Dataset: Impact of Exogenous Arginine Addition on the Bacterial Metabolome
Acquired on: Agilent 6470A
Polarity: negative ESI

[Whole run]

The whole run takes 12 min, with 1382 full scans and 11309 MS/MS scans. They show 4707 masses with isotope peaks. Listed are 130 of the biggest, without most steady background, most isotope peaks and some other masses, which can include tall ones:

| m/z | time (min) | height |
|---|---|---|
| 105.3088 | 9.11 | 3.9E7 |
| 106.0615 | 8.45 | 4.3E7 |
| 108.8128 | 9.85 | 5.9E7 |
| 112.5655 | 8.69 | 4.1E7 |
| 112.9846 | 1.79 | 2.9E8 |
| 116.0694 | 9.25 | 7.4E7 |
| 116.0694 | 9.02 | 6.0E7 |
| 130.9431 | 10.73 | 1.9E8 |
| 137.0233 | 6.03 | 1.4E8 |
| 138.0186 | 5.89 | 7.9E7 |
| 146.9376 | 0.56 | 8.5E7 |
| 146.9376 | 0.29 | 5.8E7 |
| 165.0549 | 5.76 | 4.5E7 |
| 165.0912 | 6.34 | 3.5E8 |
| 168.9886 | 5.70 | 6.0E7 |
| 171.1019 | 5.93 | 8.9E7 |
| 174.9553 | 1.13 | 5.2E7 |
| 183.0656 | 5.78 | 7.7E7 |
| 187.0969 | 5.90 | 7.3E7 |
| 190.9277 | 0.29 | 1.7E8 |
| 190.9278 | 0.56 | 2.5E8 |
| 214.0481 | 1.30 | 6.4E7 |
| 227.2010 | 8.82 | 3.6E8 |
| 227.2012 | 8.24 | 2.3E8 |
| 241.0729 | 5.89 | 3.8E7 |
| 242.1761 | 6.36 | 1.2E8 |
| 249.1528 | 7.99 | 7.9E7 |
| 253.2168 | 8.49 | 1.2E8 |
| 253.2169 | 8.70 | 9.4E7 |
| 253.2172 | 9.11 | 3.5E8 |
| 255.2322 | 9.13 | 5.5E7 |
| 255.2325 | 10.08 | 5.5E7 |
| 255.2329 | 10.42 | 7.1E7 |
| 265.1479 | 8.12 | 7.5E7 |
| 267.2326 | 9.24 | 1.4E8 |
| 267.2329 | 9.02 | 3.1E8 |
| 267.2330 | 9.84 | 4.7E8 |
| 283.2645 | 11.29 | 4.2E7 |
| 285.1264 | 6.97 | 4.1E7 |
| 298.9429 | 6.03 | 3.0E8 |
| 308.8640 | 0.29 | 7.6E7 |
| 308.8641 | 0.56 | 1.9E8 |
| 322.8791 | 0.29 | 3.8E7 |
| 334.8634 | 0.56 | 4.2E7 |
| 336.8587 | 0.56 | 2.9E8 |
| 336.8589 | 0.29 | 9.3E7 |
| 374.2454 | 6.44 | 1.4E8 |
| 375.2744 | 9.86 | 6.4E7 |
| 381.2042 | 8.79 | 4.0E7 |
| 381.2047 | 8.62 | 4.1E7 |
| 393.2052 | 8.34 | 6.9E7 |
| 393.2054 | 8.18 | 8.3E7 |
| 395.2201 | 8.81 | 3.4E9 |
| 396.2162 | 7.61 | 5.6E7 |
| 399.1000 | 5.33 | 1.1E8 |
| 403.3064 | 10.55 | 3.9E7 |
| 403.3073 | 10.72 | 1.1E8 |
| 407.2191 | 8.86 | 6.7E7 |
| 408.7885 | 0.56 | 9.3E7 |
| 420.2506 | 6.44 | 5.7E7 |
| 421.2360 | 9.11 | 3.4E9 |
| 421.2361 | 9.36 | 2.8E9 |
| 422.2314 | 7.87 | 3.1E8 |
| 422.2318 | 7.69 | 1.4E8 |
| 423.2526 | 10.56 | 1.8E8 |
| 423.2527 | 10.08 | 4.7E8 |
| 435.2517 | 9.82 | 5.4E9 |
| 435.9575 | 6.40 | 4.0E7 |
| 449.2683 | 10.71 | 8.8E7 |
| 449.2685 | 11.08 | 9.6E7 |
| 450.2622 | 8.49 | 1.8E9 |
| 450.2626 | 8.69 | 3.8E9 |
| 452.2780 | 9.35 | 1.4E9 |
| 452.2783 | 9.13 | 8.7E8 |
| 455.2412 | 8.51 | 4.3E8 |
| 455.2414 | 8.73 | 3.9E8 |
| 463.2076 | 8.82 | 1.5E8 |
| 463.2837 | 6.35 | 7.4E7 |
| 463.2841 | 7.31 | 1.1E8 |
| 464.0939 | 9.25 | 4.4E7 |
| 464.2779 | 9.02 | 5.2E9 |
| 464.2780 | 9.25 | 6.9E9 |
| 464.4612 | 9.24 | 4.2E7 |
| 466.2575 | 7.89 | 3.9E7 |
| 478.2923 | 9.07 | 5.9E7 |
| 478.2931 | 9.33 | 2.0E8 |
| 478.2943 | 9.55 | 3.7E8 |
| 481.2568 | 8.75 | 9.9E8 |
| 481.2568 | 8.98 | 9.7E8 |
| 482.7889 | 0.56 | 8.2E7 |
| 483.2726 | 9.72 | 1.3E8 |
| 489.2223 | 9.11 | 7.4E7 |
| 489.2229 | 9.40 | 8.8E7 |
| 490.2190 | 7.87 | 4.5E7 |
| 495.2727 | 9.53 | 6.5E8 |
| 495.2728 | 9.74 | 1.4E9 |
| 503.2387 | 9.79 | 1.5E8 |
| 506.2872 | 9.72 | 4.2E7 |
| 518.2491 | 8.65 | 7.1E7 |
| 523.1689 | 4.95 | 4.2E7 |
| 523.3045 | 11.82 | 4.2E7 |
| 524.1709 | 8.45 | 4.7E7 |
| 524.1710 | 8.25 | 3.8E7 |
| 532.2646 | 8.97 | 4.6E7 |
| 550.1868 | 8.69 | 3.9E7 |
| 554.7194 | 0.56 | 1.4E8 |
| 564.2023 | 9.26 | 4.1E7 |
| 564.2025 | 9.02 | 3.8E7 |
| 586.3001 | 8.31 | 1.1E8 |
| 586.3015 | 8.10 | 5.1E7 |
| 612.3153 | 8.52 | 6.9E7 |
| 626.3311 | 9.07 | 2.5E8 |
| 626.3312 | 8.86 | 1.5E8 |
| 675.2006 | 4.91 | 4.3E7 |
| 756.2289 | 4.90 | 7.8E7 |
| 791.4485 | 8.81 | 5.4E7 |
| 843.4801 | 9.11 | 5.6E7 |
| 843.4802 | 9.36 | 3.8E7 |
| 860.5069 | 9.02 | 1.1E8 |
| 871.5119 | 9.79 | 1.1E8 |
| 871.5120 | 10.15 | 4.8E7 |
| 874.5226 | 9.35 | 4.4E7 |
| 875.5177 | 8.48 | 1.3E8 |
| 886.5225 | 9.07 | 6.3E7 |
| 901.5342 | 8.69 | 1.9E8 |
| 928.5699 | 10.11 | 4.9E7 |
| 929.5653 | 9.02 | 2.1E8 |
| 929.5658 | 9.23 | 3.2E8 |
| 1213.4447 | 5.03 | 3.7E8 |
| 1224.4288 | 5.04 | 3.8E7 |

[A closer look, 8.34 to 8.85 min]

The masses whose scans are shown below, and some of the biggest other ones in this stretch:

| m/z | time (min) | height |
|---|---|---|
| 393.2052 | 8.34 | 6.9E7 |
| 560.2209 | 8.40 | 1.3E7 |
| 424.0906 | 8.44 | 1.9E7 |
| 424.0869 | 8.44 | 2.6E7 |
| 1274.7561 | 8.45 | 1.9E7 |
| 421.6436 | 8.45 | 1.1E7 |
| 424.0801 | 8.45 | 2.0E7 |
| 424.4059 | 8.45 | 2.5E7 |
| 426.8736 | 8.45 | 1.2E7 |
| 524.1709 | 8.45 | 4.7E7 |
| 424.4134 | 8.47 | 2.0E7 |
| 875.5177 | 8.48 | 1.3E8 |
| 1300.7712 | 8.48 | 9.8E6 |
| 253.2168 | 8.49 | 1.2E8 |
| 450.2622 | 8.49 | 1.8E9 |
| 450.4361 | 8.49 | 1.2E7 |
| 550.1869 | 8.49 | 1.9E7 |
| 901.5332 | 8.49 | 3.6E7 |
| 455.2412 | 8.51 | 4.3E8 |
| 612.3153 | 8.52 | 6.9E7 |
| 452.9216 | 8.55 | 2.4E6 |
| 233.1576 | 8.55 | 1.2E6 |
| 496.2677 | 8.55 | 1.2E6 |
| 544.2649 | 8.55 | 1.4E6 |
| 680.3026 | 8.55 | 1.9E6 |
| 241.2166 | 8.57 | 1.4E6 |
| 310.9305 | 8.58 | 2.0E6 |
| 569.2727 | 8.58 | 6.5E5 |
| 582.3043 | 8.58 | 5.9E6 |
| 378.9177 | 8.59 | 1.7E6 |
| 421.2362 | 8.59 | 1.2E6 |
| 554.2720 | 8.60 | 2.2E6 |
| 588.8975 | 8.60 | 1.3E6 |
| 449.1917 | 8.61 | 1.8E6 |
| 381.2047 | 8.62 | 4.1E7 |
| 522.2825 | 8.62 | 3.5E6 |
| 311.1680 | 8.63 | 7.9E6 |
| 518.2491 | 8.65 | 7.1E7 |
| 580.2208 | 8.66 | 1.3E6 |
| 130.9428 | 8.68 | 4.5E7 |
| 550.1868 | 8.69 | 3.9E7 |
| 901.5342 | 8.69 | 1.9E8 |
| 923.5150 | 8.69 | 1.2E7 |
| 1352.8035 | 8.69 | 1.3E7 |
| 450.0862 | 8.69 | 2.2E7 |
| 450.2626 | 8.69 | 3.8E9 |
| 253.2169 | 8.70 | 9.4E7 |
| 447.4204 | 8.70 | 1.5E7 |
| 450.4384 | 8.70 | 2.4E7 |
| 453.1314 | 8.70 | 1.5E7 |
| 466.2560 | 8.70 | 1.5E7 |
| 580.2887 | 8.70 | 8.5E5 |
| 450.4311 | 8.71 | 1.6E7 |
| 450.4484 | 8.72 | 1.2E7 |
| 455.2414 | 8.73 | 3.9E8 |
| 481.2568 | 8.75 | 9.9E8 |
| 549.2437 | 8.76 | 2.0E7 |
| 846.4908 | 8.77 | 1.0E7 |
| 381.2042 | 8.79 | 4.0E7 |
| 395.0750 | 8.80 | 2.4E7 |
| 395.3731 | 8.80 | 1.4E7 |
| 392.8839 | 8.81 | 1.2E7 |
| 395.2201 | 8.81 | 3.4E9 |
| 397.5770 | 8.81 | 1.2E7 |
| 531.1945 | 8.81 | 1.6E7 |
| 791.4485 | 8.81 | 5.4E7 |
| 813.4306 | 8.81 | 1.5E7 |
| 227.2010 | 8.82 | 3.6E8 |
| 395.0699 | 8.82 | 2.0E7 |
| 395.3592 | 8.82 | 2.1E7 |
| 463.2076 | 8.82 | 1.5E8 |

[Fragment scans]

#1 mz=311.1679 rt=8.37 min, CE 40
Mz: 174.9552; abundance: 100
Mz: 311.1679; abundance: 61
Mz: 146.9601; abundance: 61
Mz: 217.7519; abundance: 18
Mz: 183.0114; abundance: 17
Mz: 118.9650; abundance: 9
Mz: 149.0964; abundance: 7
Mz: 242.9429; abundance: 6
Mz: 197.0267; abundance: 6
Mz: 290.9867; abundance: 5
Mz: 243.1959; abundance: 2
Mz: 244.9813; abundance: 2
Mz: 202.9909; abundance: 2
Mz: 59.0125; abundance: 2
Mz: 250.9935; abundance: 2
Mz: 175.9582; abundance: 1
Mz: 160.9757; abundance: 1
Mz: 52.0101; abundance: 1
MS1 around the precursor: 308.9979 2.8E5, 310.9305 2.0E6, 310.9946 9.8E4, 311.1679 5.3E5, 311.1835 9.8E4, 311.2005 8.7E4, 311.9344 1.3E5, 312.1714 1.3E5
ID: Best ion formula, uncertain: C17H27O3S-. Much of the strong signal is not assigned to this ion. The spectrum may be mixed.

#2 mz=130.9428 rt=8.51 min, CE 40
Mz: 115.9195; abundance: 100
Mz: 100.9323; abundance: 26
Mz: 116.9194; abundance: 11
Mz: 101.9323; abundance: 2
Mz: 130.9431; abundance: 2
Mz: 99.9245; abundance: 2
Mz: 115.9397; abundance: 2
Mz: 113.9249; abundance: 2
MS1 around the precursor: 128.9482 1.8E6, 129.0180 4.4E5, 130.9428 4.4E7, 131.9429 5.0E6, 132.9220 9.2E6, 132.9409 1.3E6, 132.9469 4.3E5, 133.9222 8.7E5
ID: Reads as inorganic or metal-containing ion.

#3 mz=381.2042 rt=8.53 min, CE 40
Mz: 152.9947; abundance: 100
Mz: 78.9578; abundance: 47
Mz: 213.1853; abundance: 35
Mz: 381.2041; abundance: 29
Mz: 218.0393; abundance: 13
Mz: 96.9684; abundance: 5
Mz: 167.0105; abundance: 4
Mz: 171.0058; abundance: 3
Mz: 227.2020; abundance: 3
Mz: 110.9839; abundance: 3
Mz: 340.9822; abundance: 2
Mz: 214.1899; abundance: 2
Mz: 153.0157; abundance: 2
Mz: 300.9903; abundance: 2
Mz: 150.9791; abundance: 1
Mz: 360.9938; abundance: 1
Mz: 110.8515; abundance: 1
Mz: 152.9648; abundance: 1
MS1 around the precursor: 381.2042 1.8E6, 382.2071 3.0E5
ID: Ion formula C17H34O7P-; adduct and structure open. Likely class: Glycerophospholipids.
Annotated peaks: m/z 78.9578 O3P-; m/z 96.9684 H2O4P-; m/z 152.9947 C3H6O5P-; m/z 167.0105 C4H8O5P-; m/z 213.1853 C13H25O2-; m/z 381.2041 C17H34O7P- (precursor)

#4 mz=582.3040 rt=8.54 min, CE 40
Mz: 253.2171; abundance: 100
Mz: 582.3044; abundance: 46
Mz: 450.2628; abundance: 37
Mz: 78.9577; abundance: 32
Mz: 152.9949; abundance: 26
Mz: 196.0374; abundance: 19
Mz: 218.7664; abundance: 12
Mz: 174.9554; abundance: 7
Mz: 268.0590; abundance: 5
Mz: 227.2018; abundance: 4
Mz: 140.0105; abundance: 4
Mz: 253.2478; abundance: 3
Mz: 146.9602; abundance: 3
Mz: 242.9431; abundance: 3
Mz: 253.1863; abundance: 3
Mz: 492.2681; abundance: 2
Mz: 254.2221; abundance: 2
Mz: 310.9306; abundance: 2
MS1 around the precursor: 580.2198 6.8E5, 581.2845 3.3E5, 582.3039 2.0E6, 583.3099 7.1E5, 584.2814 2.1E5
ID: Best ion formula, uncertain: C26H49NO11P-. Likely class: Glycerophospholipids.
Annotated peaks: m/z 78.9577 O3P-; m/z 140.0105 C2H7NO4P-; m/z 152.9949 C3H6O5P-; m/z 196.0374 C5H11NO5P-; m/z 227.2018 C14H27O2-; m/z 253.2171 C16H29O2-; m/z 450.2628 C21H41NO7P-; m/z 582.3044 C26H49NO11P- (precursor)

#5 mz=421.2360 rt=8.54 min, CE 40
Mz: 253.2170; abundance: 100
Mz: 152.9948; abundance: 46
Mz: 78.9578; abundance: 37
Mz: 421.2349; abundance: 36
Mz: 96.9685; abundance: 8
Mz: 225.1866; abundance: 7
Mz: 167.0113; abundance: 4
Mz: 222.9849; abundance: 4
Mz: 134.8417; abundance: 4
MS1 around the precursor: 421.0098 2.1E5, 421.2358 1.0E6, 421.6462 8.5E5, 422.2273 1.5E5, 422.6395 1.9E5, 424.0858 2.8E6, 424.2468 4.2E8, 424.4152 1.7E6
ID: Likely formula C20H39O7P ([M-H]-, ion C20H38O7P-). Likely class: Glycerophospholipids.
Annotated peaks: m/z 78.9578 O3P-; m/z 96.9685 H2O4P-; m/z 152.9948 C3H6O5P-; m/z 167.0113 C4H8O5P-; m/z 225.1866 C14H25O2-; m/z 253.2170 C16H29O2-; m/z 421.2349 C20H38O7P- (precursor)
Structure candidates for C20H39O7P [M-H]-, most likely first: CCCCCCC=CCCCCCCCC(=O)OCC(O)COP(=O)(O)OC (in silico) (0.17); CCCCCCC=CCCCCCCCC(=O)OC(CO)COP(=O)(O)OC (in silico) (0.04); other (0.79)

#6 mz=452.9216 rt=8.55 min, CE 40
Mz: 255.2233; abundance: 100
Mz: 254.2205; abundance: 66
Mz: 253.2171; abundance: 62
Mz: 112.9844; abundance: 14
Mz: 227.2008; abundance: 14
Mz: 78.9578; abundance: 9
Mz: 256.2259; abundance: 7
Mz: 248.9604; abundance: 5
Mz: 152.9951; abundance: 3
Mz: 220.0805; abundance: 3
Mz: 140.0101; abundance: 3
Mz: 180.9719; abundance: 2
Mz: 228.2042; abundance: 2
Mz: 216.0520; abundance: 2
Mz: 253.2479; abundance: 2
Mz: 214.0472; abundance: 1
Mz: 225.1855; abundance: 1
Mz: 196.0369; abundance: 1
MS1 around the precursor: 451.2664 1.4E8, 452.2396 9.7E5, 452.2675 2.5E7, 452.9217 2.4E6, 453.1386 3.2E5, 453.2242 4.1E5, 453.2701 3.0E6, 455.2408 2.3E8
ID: Reads as inorganic or metal-containing ion. A better scan would help confirm this. The spectrum may be mixed.

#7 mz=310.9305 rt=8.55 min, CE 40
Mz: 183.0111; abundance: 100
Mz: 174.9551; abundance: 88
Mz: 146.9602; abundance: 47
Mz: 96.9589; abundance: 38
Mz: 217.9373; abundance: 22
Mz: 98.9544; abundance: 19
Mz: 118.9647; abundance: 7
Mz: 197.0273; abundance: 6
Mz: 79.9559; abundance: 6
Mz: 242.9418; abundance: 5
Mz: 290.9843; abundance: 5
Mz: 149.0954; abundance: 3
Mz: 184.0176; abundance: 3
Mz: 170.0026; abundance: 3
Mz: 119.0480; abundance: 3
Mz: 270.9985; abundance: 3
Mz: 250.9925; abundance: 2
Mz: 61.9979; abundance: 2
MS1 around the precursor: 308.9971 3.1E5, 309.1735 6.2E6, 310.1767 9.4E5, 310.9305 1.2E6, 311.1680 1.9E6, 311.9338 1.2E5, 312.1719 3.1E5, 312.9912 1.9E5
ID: Reads as inorganic or metal-containing ion. The spectrum may be mixed.

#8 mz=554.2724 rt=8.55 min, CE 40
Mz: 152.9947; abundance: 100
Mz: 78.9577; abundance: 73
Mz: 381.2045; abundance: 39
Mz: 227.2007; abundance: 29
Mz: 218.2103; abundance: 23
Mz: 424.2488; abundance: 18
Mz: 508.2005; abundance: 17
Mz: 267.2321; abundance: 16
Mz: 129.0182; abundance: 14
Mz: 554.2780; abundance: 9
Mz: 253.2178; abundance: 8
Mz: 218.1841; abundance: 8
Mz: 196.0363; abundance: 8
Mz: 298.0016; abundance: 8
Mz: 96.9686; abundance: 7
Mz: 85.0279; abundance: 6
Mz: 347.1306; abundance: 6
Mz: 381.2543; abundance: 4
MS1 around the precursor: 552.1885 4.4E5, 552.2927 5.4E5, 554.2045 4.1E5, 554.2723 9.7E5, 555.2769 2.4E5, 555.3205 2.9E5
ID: Ion formula C24H45NO11P-; adduct and structure open. Likely class: Glycerophospholipids.
Annotated peaks: m/z 78.9577 O3P-; m/z 85.0279 C4H5O2-; m/z 96.9686 H2O4P-; m/z 129.0182 C5H5O4-; m/z 152.9947 C3H6O5P-; m/z 196.0363 C5H11NO5P-; m/z 218.2103 C12H28NO2-; m/z 227.2007 C14H27O2-; m/z 253.2178 C16H29O2-; m/z 267.2321 C17H31O2-; m/z 381.2045 C17H34O7P-; m/z 381.2543 C22H38O3P-

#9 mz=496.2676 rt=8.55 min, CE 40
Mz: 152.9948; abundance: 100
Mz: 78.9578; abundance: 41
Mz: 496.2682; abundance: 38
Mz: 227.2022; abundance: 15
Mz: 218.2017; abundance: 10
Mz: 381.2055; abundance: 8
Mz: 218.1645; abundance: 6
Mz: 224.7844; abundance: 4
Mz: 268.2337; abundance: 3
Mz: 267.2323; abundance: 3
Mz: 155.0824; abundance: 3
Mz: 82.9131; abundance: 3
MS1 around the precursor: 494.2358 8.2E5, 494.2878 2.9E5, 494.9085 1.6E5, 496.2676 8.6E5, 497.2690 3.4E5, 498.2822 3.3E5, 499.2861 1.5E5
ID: Ion formula C22H43NO9P-; adduct and structure open. Likely class: Glycerophospholipids.
Annotated peaks: m/z 78.9578 O3P-; m/z 152.9948 C3H6O5P-; m/z 227.2022 C14H27O2-; m/z 496.2682 C22H43NO9P- (precursor)

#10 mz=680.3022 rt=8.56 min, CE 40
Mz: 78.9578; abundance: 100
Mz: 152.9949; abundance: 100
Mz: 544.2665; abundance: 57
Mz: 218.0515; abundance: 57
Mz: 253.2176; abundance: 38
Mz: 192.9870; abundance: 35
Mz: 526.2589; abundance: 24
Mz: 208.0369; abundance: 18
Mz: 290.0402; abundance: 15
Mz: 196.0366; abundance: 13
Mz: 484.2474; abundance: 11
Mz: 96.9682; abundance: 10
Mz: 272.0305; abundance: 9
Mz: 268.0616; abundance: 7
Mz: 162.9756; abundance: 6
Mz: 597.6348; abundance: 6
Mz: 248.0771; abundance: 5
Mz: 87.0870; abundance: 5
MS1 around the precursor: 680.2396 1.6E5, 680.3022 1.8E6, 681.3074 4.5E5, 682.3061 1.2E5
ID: Likely formula C27H52NO12P ([M-H+HCOONa]-, ion C28H52NNaO14P-). Another ion of the same compound would help confirm this.
Annotated peaks: m/z 78.9578 O3P-; m/z 96.9682 H2O4P-; m/z 192.9870 C3H7NaO6P-; m/z 218.0515 C4H12NO9-; m/z 248.0771 C9H14NO7-; m/z 253.2176 C16H29O2-; m/z 268.0616 C15H10NO4-; m/z 484.2474 C22H39NNaO9-

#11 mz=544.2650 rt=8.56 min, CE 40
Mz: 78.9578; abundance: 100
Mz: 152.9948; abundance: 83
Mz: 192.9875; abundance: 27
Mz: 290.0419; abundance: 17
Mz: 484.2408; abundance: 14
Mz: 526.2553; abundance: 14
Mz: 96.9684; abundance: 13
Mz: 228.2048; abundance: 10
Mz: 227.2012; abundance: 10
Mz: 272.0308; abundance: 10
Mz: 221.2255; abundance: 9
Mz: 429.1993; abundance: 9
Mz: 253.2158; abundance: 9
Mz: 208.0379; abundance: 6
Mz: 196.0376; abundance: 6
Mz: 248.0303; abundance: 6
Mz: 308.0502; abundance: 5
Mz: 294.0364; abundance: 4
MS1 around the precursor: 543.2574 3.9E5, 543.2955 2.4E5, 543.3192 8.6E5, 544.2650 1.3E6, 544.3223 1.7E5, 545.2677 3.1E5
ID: Appears at about the same time as scan 10, whose fragments include this mass, so it may be a piece formed before the scan. Without that clue: Probably LPS 18:1, C24H46NO9P, as [M+Na-2H]-. Another ion of the same compound would help confirm this.
Annotated peaks: m/z 78.9578 O3P-; m/z 96.9684 H2O4P-; m/z 192.9875 C3H7NaO6P-; m/z 227.2012 C14H27O2-; m/z 308.0502 C8H16NNaO8P-; m/z 429.1993 C19H35NaO7P-; m/z 484.2408 C22H40NNaO7P-; m/z 526.2553 C24H42NNaO8P-

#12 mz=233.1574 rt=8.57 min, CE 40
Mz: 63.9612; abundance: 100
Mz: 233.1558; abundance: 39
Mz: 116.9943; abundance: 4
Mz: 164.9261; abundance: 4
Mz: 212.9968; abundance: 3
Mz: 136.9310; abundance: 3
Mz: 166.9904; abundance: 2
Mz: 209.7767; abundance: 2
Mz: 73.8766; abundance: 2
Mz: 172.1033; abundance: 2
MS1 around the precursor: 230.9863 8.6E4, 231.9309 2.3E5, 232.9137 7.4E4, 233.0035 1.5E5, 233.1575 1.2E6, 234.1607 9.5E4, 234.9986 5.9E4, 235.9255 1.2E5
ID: Tentative formulas, best first: C12H25O2S-, score 0.30.

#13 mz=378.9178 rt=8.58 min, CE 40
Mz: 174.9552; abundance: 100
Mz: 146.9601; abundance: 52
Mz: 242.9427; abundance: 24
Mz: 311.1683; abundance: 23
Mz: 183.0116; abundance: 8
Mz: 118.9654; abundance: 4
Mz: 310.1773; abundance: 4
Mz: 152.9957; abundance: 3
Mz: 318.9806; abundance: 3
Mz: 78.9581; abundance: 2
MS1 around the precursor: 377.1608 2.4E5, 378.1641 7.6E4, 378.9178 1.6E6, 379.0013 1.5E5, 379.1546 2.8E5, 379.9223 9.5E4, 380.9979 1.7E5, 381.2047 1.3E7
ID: Reads as inorganic or metal-containing ion.

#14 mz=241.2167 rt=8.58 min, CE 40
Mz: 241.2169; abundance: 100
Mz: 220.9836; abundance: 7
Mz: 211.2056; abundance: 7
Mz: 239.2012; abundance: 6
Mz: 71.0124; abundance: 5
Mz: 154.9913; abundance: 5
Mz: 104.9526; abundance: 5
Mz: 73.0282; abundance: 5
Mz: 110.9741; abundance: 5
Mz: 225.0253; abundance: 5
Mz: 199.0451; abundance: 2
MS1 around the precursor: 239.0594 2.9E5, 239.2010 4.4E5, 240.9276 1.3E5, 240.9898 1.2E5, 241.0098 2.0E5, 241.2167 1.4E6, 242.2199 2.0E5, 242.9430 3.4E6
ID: Likely formula C15H30O2 ([M-H]-, ion C15H29O2-).

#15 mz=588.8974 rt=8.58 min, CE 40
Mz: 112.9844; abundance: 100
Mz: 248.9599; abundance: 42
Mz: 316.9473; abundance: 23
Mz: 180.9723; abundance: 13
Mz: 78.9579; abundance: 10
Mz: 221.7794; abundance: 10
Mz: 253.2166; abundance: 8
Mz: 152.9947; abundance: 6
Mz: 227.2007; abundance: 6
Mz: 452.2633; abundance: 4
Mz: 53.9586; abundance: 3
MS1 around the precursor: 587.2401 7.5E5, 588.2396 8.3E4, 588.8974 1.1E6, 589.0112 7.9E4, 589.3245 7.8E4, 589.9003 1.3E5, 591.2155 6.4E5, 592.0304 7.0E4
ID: Reads as inorganic or metal-containing ion.

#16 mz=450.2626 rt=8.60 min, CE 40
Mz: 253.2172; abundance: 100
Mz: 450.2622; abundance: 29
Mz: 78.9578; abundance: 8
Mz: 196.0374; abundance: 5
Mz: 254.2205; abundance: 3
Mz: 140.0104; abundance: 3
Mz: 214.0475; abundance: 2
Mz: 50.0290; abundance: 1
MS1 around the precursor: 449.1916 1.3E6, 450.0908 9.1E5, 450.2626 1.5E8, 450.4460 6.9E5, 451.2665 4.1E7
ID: [M-H]- of LPE 16:1, C21H42NO7P (rule-based lipid annotation).
Annotated peaks: m/z 78.9578 O3P-; m/z 196.0374 C5H11NO5P-; m/z 253.2172 C16H29O2-; m/z 450.2622 C21H41NO7P- (precursor)

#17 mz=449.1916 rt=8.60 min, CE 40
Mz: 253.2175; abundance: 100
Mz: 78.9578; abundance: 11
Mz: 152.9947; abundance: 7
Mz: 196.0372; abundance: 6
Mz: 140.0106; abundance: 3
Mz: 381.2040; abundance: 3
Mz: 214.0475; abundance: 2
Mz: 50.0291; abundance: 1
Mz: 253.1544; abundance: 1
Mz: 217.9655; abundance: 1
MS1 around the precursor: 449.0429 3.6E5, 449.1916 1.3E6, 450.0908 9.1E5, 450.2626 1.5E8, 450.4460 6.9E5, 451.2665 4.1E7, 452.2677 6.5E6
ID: Probably LPA 14:0, C17H35O7P, as [M-H+HCOONa]-. Another ion of the same compound would help confirm this.
Annotated peaks: m/z 78.9578 O3P-; m/z 253.2175 C16H29O2-

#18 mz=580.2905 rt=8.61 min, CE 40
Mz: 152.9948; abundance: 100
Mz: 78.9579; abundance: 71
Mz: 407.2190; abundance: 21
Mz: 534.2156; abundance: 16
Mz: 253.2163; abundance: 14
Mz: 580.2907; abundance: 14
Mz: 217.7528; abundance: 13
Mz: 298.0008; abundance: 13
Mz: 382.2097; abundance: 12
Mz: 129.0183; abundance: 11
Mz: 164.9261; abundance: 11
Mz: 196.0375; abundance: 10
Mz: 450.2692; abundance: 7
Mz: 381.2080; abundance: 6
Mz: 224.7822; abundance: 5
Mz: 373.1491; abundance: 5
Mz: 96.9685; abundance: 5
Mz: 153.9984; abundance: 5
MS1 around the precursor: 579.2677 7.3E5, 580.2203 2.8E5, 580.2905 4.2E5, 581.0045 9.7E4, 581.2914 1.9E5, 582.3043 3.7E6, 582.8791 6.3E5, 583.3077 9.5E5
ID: Likely formula C26H48NO11P ([M-H]-, ion C26H47NO11P-). Likely class: Glycerophospholipids.
Annotated peaks: m/z 78.9579 O3P-; m/z 96.9685 H2O4P-; m/z 129.0183 C5H5O4-; m/z 152.9948 C3H6O5P-; m/z 196.0375 C5H11NO5P-; m/z 253.2163 C16H29O2-; m/z 381.2080 C24H29O4-; m/z 407.2190 C19H36O7P-; m/z 580.2907 C26H47NO11P- (precursor)

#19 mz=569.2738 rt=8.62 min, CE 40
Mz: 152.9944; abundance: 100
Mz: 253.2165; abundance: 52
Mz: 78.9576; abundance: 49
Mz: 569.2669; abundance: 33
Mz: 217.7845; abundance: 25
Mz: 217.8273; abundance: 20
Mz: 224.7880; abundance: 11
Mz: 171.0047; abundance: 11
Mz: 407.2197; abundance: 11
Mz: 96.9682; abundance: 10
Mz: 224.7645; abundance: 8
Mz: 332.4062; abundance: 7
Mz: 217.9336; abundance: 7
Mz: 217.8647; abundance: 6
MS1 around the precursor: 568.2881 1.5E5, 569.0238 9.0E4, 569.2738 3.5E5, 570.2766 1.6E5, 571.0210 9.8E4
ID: Likely formula C25H47O12P ([M-H]-, ion C25H46O12P-). Likely class: Glycerophospholipids.
Annotated peaks: m/z 78.9576 O3P-; m/z 96.9682 H2O4P-; m/z 152.9944 C3H6O5P-; m/z 171.0047 C3H8O6P-; m/z 253.2165 C16H29O2-; m/z 407.2197 C19H36O7P-; m/z 569.2669 C25H46O12P- (precursor)

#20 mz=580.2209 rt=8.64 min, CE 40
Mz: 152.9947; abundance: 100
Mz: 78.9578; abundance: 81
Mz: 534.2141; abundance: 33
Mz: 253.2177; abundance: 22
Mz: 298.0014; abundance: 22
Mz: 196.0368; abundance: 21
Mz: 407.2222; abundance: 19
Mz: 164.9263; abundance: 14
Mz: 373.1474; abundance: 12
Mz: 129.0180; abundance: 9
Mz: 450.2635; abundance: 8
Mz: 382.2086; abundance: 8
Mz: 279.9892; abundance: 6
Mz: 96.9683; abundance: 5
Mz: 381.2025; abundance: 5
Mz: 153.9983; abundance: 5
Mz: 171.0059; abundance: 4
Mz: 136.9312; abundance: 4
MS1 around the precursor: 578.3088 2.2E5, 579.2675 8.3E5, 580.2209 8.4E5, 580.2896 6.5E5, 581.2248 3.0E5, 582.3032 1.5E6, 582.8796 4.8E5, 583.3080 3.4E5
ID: Mass differences fit CH2O2 to 534.2141. Tentative formulas, best first: C30H35N3O7P-, score 0.19.

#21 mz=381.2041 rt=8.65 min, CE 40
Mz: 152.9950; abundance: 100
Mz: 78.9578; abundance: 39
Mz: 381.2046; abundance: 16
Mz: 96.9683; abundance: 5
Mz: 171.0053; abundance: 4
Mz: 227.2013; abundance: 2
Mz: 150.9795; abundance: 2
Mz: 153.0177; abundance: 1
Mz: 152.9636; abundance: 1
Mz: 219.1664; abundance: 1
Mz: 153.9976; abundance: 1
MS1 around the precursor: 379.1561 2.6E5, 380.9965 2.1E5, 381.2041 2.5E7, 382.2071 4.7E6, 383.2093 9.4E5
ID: Appears at about the same time as scan 17, and the two masses fit one molecule, C17H35O7P, as [M-H+HCOONa]- there and [M-H]- here. So this ion is probably C17H34O7P-.
Annotated peaks: m/z 78.9578 O3P-; m/z 96.9683 H2O4P-; m/z 152.9950 C3H6O5P-; m/z 381.2046 C17H34O7P- (precursor)

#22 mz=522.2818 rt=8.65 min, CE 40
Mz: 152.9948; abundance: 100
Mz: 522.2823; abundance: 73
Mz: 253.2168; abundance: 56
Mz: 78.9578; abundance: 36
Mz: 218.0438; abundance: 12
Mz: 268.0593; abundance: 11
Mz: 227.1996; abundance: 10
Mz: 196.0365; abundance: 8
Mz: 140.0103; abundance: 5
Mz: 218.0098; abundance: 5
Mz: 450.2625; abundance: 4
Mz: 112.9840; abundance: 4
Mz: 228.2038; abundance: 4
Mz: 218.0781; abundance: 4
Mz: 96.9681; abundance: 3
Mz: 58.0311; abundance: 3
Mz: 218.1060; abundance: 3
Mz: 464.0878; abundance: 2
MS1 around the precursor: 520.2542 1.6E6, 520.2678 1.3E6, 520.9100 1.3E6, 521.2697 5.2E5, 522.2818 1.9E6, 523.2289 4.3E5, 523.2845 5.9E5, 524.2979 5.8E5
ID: [M-H]- of LPS 18:1, C24H46NO9P.
Annotated peaks: m/z 78.9578 O3P-; m/z 140.0103 C2H7NO4P-; m/z 152.9948 C3H6O5P-; m/z 196.0365 C5H11NO5P-; m/z 227.1996 C14H27O2-; m/z 253.2168 C16H29O2-; m/z 450.2625 C21H41NO7P-; m/z 522.2823 C24H45NO9P- (precursor)

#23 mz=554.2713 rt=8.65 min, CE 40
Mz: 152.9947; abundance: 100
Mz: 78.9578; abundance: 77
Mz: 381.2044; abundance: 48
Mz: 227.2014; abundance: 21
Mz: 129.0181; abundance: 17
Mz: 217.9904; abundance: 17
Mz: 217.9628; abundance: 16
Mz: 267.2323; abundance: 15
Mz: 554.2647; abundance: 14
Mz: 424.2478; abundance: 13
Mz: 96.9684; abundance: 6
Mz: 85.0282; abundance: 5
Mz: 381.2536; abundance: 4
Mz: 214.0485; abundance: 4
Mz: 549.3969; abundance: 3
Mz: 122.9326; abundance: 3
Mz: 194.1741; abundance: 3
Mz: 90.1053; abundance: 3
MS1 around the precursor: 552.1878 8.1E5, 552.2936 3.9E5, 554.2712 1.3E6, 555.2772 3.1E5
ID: Ion formula C24H45NO11P-; adduct and structure open. Likely class: Glycerophospholipids.
Annotated peaks: m/z 78.9578 O3P-; m/z 85.0282 C4H5O2-; m/z 96.9684 H2O4P-; m/z 129.0181 C5H5O4-; m/z 152.9947 C3H6O5P-; m/z 227.2014 C14H27O2-; m/z 267.2323 C17H31O2-; m/z 381.2044 C17H34O7P-; m/z 381.2536 C22H38O3P-; m/z 424.2478 C19H39NO7P-; m/z 554.2647 C24H45NO11P- (precursor)

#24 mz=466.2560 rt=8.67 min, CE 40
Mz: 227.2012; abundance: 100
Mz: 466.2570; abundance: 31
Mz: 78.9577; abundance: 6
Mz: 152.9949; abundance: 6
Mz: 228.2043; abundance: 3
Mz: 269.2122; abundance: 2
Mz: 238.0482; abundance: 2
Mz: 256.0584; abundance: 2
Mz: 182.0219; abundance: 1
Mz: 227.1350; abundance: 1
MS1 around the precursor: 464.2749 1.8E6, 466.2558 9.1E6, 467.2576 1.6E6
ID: Likely formula C21H42NO8P ([M-H]-, ion C21H41NO8P-). Likely class: Glycerophospholipids.
Annotated peaks: m/z 78.9577 O3P-; m/z 152.9949 C3H6O5P-; m/z 227.2012 C14H27O2-; m/z 466.2570 C21H41NO8P- (precursor)

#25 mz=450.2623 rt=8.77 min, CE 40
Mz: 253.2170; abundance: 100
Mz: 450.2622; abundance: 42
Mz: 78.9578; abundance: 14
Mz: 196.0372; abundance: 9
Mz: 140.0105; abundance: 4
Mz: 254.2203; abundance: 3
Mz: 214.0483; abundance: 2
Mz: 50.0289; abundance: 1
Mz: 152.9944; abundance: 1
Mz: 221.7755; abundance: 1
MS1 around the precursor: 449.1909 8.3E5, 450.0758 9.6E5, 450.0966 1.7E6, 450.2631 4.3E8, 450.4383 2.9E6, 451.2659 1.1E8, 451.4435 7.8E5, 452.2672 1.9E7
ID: lysophosphatidylethanolamine; LPE 16:1; C21H42NO7P; [M-H]-.
Annotated peaks: m/z 78.9578 O3P-; m/z 140.0105 C2H7NO4P-; m/z 196.0372 C5H11NO5P-; m/z 253.2170 C16H29O2-; m/z 450.2622 C21H41NO7P- (precursor)

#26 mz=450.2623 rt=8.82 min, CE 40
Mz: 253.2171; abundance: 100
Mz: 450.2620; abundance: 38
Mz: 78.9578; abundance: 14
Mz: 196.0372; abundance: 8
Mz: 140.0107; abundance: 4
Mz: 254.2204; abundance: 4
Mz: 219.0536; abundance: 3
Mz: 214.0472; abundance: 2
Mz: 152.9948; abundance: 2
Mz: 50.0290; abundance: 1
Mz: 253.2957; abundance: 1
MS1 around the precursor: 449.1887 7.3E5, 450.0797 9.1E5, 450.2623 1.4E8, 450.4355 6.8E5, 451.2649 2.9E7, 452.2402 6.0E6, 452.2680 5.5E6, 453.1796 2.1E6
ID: [M-H]- of LPE 16:1, C21H42NO7P (rule-based lipid annotation).
Annotated peaks: m/z 78.9578 O3P-; m/z 140.0107 C2H7NO4P-; m/z 196.0372 C5H11NO5P-; m/z 253.2171 C16H29O2-; m/z 450.2620 C21H41NO7P- (precursor)

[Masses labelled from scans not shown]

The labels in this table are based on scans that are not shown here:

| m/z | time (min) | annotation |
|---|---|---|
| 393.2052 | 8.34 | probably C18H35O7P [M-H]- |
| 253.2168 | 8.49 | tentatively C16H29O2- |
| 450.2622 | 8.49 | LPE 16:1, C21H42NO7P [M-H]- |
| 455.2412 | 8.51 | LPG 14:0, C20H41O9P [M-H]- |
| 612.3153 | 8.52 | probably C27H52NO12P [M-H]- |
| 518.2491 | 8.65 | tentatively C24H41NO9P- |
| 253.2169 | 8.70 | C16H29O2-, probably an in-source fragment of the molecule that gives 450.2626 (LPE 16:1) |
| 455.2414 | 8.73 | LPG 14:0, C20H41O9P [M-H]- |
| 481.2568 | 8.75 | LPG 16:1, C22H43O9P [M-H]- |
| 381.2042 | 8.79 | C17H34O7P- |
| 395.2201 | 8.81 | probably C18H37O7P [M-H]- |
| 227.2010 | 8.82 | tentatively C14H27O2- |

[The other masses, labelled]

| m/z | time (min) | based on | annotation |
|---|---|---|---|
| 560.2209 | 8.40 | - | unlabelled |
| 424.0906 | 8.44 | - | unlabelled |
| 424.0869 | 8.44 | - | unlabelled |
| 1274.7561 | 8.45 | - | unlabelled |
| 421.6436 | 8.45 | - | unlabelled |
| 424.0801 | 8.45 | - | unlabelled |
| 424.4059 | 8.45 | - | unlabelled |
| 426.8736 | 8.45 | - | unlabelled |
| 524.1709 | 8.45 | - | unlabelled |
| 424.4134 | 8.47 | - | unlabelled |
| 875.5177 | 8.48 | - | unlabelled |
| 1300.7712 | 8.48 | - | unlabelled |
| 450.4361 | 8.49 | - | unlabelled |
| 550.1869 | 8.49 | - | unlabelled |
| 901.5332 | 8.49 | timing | probably [2M-H]- of the molecule that gives 450.2622 (LPE 16:1) |
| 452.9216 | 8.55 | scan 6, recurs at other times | probably an inorganic or metal-containing ion (perhaps background, or a peak's tail) |
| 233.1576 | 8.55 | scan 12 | unlabelled |
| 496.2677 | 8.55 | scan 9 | C22H43NO9P- |
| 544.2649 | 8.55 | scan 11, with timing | likely LPS 18:1, C24H46NO9P [M+Na-2H]-, though it may just be an in-source fragment of the molecule that gives 680.3026 (C27H52NO12P) |
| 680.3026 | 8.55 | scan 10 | probably C27H52NO12P [M-H+HCOONa]- |
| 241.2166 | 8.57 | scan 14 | probably C15H30O2 [M-H]- |
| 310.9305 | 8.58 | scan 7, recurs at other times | probably an inorganic or metal-containing ion (perhaps background, or a peak's tail) |
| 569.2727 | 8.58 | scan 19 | probably C25H47O12P [M-H]- |
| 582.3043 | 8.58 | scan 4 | tentatively C26H49NO11P- |
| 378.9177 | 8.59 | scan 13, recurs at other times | probably an inorganic or metal-containing ion (perhaps background, or a peak's tail) |
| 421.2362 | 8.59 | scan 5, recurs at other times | probably C20H39O7P [M-H]- (perhaps background, or a peak's tail) |
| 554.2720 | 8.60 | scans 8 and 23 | C24H45NO11P- |
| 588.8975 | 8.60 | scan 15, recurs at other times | probably an inorganic or metal-containing ion (perhaps background, or a peak's tail) |
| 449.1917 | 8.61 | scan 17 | likely LPA 14:0, C17H35O7P [M-H+HCOONa]- |
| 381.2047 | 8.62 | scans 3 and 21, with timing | probably [M-H]- of the molecule that gives 449.1917 (likely LPA 14:0) |
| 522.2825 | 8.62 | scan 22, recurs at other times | LPS 18:1, C24H46NO9P [M-H]- (perhaps background, or a peak's tail) |
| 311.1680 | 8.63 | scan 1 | tentatively C17H27O3S- (the spectrum may be mixed) |
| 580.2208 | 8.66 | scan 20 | unlabelled |
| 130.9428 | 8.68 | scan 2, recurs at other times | probably an inorganic or metal-containing ion (perhaps background, or a peak's tail) |
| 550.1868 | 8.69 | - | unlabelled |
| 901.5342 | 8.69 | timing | probably [2M-H]- of the molecule that gives 450.2626 (LPE 16:1) |
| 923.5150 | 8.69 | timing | probably [2M+Na-2H]- of the molecule that gives 450.2626 (LPE 16:1) |
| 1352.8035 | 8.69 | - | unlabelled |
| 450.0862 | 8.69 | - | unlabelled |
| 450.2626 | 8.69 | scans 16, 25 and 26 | LPE 16:1, C21H42NO7P [M-H]- |
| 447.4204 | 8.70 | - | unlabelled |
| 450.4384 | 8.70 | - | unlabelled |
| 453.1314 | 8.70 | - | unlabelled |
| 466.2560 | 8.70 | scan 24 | probably C21H42NO8P [M-H]- |
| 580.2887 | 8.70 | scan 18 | probably C26H48NO11P [M-H]- |
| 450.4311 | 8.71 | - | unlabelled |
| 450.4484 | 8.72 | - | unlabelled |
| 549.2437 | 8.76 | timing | probably [M-H+HCOONa]- of the molecule that gives 481.2568 (LPG 16:1) |
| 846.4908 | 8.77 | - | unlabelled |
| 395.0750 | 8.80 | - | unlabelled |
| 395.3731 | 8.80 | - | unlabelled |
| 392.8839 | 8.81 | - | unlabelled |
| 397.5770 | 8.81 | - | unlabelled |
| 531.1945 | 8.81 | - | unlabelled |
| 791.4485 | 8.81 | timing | probably [2M-H]- of the molecule that gives 395.2201 (C18H37O7P) |
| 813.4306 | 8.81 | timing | probably [2M+Na-2H]- of the molecule that gives 395.2201 (C18H37O7P) |
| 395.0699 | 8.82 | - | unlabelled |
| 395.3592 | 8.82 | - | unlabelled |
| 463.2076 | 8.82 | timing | probably [M-H+HCOONa]- of the molecule that gives 395.2201 (C18H37O7P) |

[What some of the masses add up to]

- At 8.49 min, 2 masses probably come from one molecule, LPE 16:1 (C21H42NO7P): 450.2622 [M-H]- and 901.5332 [2M-H]-.
- At 8.61 min, 2 masses probably come from one molecule, likely LPA 14:0 (C17H35O7P): 449.1917 [M-H+HCOONa]- and 381.2047 [M-H]-.
- At 8.69 min, 4 masses probably come from one molecule, LPE 16:1 (C21H42NO7P): 450.2626 [M-H]-, 901.5342 [2M-H]-, 923.5150 [2M+Na-2H]- and 253.2169 fragment.
- At 8.75 min, 2 masses probably come from one molecule, LPG 16:1 (C22H43O9P): 481.2568 [M-H]- and 549.2437 [M-H+HCOONa]-.
- At 8.81 min, 4 masses probably come from one molecule, C18H37O7P: 395.2201 [M-H]-, 463.2076 [M-H+HCOONa]-, 791.4485 [2M-H]- and 813.4306 [2M+Na-2H]-.